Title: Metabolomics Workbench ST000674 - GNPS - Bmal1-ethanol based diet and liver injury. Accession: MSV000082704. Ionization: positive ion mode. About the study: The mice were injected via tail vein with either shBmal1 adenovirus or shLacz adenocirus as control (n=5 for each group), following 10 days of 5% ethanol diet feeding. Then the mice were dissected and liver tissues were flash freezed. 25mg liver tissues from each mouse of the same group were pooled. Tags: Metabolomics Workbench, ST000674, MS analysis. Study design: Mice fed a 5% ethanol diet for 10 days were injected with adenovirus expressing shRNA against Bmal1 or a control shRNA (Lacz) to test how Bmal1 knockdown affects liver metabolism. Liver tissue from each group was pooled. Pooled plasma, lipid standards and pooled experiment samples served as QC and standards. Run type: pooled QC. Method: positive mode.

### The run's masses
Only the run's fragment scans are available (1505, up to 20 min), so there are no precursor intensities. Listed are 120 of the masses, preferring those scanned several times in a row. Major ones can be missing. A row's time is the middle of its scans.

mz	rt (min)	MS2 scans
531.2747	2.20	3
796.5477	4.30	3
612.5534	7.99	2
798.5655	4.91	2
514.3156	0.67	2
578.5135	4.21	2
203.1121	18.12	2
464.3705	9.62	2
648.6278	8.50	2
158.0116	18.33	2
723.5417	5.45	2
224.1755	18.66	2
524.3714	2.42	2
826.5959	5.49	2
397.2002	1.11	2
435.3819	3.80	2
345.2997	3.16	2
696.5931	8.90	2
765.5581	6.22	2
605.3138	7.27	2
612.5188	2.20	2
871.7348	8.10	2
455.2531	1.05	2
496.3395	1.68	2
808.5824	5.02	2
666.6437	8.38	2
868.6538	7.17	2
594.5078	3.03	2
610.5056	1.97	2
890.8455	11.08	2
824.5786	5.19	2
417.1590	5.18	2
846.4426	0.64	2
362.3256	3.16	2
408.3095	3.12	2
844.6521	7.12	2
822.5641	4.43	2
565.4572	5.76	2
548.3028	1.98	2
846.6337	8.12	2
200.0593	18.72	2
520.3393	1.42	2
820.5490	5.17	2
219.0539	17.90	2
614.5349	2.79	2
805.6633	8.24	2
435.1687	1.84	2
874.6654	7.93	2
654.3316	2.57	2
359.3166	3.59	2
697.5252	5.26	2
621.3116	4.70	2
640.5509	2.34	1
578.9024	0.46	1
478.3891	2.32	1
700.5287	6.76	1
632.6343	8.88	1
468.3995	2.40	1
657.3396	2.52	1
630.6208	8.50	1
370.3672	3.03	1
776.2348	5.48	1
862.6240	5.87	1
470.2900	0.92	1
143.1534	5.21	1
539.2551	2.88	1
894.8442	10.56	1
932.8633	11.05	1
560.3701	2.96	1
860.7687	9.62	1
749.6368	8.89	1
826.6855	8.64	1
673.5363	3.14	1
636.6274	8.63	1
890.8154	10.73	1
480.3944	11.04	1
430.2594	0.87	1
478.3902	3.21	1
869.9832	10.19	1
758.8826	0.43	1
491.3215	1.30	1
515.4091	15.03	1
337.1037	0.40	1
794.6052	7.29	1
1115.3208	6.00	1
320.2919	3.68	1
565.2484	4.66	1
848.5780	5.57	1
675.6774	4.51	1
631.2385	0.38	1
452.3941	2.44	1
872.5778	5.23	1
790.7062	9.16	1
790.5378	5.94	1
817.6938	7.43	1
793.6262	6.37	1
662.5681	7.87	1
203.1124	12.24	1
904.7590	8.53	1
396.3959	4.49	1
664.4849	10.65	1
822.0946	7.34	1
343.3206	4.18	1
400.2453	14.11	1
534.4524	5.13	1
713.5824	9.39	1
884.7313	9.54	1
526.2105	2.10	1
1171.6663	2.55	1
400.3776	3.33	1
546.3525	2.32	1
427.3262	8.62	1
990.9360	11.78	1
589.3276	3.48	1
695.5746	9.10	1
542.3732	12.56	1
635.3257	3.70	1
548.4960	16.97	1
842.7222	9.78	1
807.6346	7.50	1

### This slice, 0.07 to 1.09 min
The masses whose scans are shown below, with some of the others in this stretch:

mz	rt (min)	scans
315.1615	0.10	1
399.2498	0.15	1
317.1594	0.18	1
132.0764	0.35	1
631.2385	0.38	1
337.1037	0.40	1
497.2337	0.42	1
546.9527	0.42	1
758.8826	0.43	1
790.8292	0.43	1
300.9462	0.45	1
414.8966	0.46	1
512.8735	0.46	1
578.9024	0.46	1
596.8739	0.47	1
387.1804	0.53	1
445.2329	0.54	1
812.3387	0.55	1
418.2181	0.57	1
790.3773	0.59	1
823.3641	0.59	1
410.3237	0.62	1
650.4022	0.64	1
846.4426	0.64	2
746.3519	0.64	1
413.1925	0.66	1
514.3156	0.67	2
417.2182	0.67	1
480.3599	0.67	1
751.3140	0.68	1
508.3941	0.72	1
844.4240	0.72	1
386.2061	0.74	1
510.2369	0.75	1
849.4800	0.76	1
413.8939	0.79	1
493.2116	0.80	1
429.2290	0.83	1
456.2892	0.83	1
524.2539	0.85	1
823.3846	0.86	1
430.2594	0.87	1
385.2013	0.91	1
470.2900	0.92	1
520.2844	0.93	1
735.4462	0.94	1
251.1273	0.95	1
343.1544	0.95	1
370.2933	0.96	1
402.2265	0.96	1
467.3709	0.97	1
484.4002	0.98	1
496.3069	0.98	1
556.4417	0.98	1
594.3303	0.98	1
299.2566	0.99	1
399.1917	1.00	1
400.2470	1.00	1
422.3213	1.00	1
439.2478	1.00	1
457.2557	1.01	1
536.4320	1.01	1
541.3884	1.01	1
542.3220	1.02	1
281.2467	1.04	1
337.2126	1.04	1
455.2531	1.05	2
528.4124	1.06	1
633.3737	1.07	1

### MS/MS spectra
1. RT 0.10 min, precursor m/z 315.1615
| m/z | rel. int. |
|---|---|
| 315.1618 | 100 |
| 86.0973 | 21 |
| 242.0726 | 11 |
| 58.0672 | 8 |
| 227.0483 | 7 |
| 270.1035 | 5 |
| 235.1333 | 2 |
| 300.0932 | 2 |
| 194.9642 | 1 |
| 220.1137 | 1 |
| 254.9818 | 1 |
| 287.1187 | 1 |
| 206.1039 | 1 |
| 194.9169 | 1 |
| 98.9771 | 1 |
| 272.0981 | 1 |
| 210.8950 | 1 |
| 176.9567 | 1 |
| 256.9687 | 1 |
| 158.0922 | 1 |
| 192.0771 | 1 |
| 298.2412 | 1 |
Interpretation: Likely Clomipramine, CN(C)CCCN1c2ccccc2CCc2ccc(Cl)cc21 (C19H23ClN2, [M+H]+). Estimated probability 0.74.
Ranked candidates for C19H23ClN2 [M+H]+:
- Clomipramine, CN(C)CCCN1c2ccccc2CCc2ccc(Cl)cc21, p=0.74
- none of these, p=0.26
Annotated peaks:
- m/z 315.1618 C19H24ClN2+ precursor
- m/z 270.1035 C17H17ClN+ (loss of C2H7N)
- m/z 242.0726 C15H13ClN+ (piece *CN1c2ccccc2CCc2ccc(Cl)cc21)
- m/z 86.0973 C5H12N+ (piece *CCCN(C)C)

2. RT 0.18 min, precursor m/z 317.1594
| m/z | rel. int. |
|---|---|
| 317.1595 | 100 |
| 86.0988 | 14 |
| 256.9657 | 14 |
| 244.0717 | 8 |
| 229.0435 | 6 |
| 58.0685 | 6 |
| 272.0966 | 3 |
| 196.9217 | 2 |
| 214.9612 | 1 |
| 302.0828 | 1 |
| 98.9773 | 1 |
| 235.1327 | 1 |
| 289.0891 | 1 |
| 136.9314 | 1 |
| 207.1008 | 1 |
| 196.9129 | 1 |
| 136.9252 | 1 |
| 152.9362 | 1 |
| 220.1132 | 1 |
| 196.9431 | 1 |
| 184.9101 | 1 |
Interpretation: Best ion formula, uncertain: C19H24ClN2+. The selected precursor is its M+2 isotope peak.

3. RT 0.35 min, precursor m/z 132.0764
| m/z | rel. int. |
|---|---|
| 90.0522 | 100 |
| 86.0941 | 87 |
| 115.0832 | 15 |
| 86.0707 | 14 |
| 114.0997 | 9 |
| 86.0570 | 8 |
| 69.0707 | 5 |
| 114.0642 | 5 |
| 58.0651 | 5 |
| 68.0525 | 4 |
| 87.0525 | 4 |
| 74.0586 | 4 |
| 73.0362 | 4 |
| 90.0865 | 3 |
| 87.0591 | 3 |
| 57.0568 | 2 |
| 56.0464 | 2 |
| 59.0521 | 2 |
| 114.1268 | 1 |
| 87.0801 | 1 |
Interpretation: Neutral losses: CH2O2 to 86.0707. Low-mass fragments fit 86.0707 C3H8N3+. Formula: undetermined. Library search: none.

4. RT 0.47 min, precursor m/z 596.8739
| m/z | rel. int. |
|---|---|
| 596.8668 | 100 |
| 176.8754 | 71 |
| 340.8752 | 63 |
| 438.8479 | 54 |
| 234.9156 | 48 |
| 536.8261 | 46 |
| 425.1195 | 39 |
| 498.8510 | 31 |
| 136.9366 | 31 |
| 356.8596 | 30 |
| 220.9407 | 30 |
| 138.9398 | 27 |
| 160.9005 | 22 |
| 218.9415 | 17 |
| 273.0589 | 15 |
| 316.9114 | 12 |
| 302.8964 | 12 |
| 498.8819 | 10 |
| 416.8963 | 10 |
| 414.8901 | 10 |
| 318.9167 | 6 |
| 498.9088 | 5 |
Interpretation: Reads as inorganic or metal-containing ion. This scan alone may not settle the call. Estimated probability 0.78.

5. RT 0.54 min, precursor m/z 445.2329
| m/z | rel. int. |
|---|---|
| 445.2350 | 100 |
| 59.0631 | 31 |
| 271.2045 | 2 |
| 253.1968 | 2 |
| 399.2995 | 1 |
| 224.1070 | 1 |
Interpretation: The ion is C24H33N2O6+. This ion alone may not settle the call.

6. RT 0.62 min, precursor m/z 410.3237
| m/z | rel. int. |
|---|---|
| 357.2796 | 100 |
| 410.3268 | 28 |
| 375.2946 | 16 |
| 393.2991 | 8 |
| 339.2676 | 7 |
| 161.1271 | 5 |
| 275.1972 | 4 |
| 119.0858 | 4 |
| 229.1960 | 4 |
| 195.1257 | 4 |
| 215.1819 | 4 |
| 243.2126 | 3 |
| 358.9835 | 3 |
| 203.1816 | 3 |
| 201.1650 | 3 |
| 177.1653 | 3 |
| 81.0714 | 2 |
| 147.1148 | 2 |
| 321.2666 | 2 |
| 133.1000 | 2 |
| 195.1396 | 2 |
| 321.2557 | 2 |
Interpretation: Candidate ion formulas, none certain: C24H44NO4+, score 0.26. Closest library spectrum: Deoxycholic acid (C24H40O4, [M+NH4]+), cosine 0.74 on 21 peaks; too weak to name it.

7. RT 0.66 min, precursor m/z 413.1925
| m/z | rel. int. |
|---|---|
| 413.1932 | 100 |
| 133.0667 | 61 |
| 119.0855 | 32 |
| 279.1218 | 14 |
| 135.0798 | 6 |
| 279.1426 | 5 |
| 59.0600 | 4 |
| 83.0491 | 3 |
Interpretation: C24H29O6+; most likely C24H28O6 as [M+H]+. No structure assigned.

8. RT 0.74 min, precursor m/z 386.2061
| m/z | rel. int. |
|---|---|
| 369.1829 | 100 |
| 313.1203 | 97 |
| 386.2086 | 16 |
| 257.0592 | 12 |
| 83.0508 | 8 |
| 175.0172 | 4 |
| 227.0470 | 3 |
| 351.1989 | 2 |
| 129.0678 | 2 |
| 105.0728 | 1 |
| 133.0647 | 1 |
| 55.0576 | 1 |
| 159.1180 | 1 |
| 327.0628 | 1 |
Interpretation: Best ion formula, uncertain: C19H33NO5P+. Estimated probability 0.57.
Annotated peaks:
- m/z 386.2086 C19H33NO5P+ precursor
- m/z 369.1829 C19H30O5P+ (loss of NH3)
- m/z 313.1203 C15H22O5P+ (loss of C4H11N)
- m/z 257.0592 C11H14O5P+

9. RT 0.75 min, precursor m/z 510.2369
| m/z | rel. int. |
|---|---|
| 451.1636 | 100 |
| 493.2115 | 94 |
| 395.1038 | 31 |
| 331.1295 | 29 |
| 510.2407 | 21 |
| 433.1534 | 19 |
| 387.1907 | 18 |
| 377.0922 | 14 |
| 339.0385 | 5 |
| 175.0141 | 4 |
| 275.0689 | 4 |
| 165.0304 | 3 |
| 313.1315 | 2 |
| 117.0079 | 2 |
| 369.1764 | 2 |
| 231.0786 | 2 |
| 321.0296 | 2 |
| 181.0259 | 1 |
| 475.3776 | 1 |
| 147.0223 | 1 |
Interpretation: C22H42NO8P2+; most likely C22H38O8P2 as [M+NH4]+. No structure assigned. Estimated probability 0.83.
Annotated peaks:
- m/z 510.2407 C22H42NO8P2+ precursor
- m/z 493.2115 C22H39O8P2+ (loss of NH3)
- m/z 451.1636 C19H33O8P2+ (loss of C3H9N)
- m/z 433.1534 C19H31O7P2+
- m/z 395.1038 C15H25O8P2+
- m/z 339.0385 C11H17O8P2+

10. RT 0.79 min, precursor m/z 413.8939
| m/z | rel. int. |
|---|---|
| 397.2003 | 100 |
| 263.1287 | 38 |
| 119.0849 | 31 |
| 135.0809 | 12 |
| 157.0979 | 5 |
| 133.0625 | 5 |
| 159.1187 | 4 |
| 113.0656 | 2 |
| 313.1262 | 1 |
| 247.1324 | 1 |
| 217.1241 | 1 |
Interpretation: Low-mass fragments fit 135.0809 C9H11O+, 119.0849 C9H11+. Formula: undetermined. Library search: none.

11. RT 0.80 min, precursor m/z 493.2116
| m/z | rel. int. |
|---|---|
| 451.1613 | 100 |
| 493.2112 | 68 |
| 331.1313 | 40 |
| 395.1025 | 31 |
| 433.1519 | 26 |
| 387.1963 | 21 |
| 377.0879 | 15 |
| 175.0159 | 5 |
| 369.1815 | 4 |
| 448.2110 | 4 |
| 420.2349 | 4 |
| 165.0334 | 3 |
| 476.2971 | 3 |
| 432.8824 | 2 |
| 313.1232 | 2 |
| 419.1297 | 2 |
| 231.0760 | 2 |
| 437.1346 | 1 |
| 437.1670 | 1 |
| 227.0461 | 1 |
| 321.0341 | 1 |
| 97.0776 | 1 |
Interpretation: Elutes with scan 9, and together they fit one molecule, C22H38O8P2, as [M+NH4]+ there and [M+H]+ here. That would make the ion C22H39O8P2+.

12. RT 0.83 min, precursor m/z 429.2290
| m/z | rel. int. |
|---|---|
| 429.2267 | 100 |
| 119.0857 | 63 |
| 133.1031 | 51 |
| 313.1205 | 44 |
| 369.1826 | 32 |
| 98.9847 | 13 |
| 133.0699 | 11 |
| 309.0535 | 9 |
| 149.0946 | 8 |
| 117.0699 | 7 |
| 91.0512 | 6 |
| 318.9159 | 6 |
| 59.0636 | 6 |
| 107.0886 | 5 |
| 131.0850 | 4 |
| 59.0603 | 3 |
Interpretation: Low-mass fragments fit 131.0850 C10H11+, 119.0857 C9H11+, 117.0699 C9H9+. Formula: undetermined. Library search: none.

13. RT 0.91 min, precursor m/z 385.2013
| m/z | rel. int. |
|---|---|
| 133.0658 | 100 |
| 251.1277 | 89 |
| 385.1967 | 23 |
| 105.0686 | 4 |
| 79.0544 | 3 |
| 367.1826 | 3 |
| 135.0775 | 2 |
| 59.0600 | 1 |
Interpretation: C23H29O5+; most likely C23H28O5 as [M+H]+. No structure assigned. Estimated probability 0.86.
Annotated peaks:
- m/z 251.1277 C14H19O4+
- m/z 133.0658 C9H9O+

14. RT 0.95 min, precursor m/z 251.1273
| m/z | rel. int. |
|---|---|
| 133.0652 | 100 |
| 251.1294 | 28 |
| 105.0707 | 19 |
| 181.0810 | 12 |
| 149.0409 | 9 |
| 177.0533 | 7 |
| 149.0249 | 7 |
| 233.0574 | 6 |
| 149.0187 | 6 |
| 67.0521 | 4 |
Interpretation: C14H19O4+; most likely C14H18O4 as [M+H]+. No structure assigned. This scan alone may not settle the call. Estimated probability 0.87.
Ranked candidates for C14H18O4 [M+H]+:
- 2-methylpropanoyloxymethyl 4-ethylbenzoate, CCc1ccc(C(=O)OCOC(=O)C(C)C)cc1, p=0.14
- none of these, p=0.86
Annotated peaks:
- m/z 251.1294 C14H19O4+ precursor
- m/z 133.0652 C9H9O+
- m/z 105.0707 C8H9+

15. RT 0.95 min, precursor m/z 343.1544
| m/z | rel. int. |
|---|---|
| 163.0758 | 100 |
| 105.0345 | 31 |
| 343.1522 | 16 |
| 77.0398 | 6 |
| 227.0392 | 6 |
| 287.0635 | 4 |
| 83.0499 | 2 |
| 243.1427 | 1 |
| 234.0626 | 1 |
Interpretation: [M+H]+ of C20H22O5; best candidate, uncertain: Di(propylene glycol) dibenzoate, CC(COCC(C)OC(=O)c1ccccc1)OC(=O)c1ccccc1. Estimated probability 0.68. Class: Benzene and substituted derivatives.
Ranked candidates for C20H22O5 [M+H]+:
- Di(propylene glycol) dibenzoate, CC(COCC(C)OC(=O)c1ccccc1)OC(=O)c1ccccc1, p=0.68
- 2-(2-benzoyloxypropoxy)propyl benzoate, CC(COC(=O)c1ccccc1)OCC(C)OC(=O)c1ccccc1, p=0.09
- 3-(3-benzoyloxypropoxy)propyl benzoate, O=C(OCCCOCCCOC(=O)c1ccccc1)c1ccccc1, p=0.08
- 2-(1-benzoyloxypropan-2-yloxy)propyl benzoate, CC(COC(=O)c1ccccc1)OC(C)COC(=O)c1ccccc1, p=0.08
- none of these, p=0.07
Annotated peaks:
- m/z 343.1522 C20H23O5+ precursor
- m/z 163.0758 C10H11O2+
- m/z 105.0345 C7H5O+

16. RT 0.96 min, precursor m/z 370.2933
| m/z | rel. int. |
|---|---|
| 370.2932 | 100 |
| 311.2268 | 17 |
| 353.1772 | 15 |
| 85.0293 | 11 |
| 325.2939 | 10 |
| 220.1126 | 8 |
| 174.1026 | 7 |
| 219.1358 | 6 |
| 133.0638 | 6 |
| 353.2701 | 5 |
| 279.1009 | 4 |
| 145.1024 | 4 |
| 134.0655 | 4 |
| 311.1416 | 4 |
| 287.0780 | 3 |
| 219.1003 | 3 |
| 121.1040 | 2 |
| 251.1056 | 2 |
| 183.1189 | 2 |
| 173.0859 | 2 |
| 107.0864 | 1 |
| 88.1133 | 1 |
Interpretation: Best ion formula, uncertain: C21H40NO4+. The call may need more than this one scan.

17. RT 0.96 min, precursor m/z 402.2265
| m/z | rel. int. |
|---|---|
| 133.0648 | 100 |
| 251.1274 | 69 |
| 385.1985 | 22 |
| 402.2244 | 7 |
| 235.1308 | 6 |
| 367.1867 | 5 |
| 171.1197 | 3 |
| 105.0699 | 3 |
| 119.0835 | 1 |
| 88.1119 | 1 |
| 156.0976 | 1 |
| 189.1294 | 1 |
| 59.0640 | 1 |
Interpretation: Comes out with scan 13, and the two masses fit one molecule, C23H28O5, as [M+H]+ there and [M+NH4]+ here. So this ion is probably C23H32NO5+.
Annotated peaks:
- m/z 402.2244 C23H32NO5+ precursor
- m/z 251.1274 C14H19O4+
- m/z 133.0648 C9H9O+

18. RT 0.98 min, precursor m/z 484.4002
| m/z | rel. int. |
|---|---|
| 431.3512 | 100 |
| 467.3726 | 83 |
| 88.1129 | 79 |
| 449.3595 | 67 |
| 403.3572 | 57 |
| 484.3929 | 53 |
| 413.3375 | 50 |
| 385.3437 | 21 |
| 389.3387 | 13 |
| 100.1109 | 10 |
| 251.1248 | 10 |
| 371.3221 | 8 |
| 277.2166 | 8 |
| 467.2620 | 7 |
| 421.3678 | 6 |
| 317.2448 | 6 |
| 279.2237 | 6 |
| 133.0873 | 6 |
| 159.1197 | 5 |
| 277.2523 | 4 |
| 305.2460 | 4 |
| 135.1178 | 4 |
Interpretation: Neutral losses: NH3 to 467.3726. Candidate ion formulas, none certain: C28H54NO5+, score 0.84. If C28H54NO5+: assigned ions: 467.3726 C28H51O5+, 431.3512 C28H47O3+, 421.3678 C27H49O3+, 403.3572 C27H47O2+, 277.2523 C19H33O+, 135.1178 C10H15+. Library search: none.

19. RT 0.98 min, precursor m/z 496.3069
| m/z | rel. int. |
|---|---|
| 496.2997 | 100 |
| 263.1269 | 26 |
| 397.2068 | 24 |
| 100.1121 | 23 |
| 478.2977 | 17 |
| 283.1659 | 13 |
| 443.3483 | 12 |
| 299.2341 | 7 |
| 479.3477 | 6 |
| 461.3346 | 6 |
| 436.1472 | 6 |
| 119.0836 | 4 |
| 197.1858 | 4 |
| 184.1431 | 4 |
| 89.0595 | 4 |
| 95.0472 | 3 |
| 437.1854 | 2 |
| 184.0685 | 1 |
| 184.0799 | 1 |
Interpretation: Neutral losses: H2O to 478.2977. Low-mass fragments fit 100.1121 C6H14N+, 89.0595 C4H9O2+. Formula: undetermined. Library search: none.

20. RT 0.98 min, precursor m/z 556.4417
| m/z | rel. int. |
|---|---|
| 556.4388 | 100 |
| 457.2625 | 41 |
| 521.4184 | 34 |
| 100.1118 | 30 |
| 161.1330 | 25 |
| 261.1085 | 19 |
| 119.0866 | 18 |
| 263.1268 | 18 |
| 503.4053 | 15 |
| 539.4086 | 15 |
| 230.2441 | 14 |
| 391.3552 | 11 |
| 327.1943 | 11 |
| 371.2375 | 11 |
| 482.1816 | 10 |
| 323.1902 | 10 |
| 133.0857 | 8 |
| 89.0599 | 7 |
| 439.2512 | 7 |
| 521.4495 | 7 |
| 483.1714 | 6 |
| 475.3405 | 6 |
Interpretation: The ion is C28H62NO9+. This scan alone may not settle the call.

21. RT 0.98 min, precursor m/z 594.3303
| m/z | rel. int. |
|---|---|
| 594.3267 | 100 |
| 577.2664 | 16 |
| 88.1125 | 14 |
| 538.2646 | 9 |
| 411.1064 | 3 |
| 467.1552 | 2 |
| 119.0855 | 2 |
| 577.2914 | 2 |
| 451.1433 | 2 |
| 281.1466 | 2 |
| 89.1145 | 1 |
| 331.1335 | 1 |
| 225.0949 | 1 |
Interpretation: Low-mass fragments fit 119.0855 C9H11+, 88.1125 C5H14N+. Formula: undetermined. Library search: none.

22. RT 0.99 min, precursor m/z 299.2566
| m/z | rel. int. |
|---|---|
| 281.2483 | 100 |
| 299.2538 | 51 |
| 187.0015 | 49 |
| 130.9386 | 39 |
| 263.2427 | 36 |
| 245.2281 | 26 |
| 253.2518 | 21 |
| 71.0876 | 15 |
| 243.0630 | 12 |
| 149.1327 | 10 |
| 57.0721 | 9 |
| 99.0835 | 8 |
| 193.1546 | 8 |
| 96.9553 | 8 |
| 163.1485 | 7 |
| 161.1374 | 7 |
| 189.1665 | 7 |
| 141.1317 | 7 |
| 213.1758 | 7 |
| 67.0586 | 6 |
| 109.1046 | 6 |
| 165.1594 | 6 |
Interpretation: Neutral losses: CH2O2 to 253.2518. Formula: undetermined. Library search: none.

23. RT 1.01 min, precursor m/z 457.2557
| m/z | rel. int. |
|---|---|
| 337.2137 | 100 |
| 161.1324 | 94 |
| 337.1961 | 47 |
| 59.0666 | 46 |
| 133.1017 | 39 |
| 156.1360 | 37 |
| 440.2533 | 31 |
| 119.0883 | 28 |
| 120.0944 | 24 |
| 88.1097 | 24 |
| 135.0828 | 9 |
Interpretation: Low-mass fragments fit 161.1324 C12H17+, 133.1017 C10H13+. Formula: undetermined. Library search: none.

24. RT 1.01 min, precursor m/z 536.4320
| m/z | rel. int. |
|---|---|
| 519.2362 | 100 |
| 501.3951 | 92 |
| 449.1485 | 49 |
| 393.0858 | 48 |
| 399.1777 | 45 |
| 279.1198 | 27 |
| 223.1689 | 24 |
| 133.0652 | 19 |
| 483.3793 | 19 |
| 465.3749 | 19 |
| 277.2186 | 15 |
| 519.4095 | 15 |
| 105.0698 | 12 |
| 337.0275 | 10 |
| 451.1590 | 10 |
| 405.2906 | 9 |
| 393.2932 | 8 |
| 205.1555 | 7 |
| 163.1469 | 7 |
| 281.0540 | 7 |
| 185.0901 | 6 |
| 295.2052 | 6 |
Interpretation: Neutral losses: H2O + NH3 to 501.3951. Low-mass fragments fit 105.0698 C8H9+. Formula: undetermined. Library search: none.

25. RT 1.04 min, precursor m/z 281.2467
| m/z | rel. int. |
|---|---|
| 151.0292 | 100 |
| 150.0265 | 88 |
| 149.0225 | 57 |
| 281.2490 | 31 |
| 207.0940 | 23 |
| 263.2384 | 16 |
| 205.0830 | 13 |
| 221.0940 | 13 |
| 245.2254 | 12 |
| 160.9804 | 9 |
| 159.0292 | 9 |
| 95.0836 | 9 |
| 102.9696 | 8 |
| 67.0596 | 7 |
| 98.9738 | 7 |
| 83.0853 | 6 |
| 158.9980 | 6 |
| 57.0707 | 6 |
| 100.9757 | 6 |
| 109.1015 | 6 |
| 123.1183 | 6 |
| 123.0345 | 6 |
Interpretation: Best ion formula, uncertain: C18H33O2+. This scan alone may not settle the call. Some main peaks are unassigned, so the spectrum may be mixed.

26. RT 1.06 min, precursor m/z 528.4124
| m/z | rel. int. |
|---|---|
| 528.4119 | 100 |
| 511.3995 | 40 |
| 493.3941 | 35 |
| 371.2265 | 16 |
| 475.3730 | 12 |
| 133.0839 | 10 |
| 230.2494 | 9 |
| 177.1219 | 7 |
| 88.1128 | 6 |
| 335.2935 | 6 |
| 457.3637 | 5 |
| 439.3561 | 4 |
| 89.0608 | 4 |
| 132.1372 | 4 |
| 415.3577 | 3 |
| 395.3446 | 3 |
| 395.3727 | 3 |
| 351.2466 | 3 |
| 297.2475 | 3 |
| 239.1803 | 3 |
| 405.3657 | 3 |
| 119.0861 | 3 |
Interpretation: Low-mass fragments fit 119.0861 C9H11+, 89.0608 C4H9O2+, 88.1128 C5H14N+. Formula: undetermined. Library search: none.

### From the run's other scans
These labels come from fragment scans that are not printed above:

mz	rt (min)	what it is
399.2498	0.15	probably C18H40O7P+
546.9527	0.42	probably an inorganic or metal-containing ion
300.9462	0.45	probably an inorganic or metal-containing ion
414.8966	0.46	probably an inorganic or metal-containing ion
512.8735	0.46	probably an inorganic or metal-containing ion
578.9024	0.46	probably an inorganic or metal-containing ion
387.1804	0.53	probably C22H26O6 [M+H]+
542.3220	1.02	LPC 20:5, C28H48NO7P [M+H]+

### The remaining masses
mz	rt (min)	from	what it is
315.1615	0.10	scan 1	likely Clomipramine, C19H23ClN2 [M+H]+
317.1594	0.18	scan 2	perhaps an isotope peak of C19H24ClN2+
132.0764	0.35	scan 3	unknown
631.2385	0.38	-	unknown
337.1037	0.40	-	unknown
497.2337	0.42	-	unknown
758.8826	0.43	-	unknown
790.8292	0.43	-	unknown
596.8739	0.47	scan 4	probably an inorganic or metal-containing ion
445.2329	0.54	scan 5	probably C24H33N2O6+
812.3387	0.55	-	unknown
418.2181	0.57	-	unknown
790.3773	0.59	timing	probably [2M+NH4]+ of the molecule that gives 387.1804 (C22H26O6)
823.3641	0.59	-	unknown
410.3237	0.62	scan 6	unknown
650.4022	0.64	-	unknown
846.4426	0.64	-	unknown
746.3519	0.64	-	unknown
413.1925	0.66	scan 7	probably C24H28O6 [M+H]+
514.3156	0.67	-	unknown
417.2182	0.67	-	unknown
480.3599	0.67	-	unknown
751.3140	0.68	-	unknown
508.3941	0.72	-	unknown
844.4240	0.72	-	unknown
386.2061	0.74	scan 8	tentatively C19H33NO5P+
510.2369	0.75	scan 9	probably C22H38O8P2 [M+NH4]+
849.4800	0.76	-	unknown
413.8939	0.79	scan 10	unknown
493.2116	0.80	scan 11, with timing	probably [M+H]+ of the molecule that gives 510.2369 (C22H38O8P2)
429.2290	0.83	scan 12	unknown
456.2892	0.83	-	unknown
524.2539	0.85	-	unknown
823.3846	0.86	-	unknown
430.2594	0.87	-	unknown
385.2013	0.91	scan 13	probably C23H28O5 [M+H]+
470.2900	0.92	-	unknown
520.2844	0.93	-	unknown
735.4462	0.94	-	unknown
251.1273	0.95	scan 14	probably C14H18O4 [M+H]+
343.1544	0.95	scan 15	tentatively Di(propylene glycol) dibenzoate, C20H22O5 [M+H]+, usually a lab contaminant
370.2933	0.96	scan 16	tentatively C21H40NO4+
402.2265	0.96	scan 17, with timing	probably [M+NH4]+ of the molecule that gives 385.2013 (C23H28O5)
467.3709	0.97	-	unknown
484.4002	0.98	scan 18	unknown
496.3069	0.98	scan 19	unknown
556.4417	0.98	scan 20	probably C28H62NO9+
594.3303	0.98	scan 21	unknown
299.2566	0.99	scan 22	unknown
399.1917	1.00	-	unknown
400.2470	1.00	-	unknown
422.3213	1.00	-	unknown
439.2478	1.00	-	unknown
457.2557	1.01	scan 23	unknown
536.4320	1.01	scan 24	unknown
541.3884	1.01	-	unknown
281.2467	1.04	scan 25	tentatively C18H33O2+ (the spectrum may be mixed)
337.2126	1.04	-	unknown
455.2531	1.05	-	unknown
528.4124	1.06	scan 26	unknown
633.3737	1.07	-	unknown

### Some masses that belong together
- At 0.53 min, 2 masses probably come from one molecule, C22H26O6: 387.1804 [M+H]+ and 790.3773 [2M+NH4]+.
- At 0.75 min, 2 masses probably come from one molecule, C22H38O8P2: 510.2369 [M+NH4]+ and 493.2116 [M+H]+.
- At 0.91 min, 2 masses probably come from one molecule, C23H28O5: 385.2013 [M+H]+ and 402.2265 [M+NH4]+.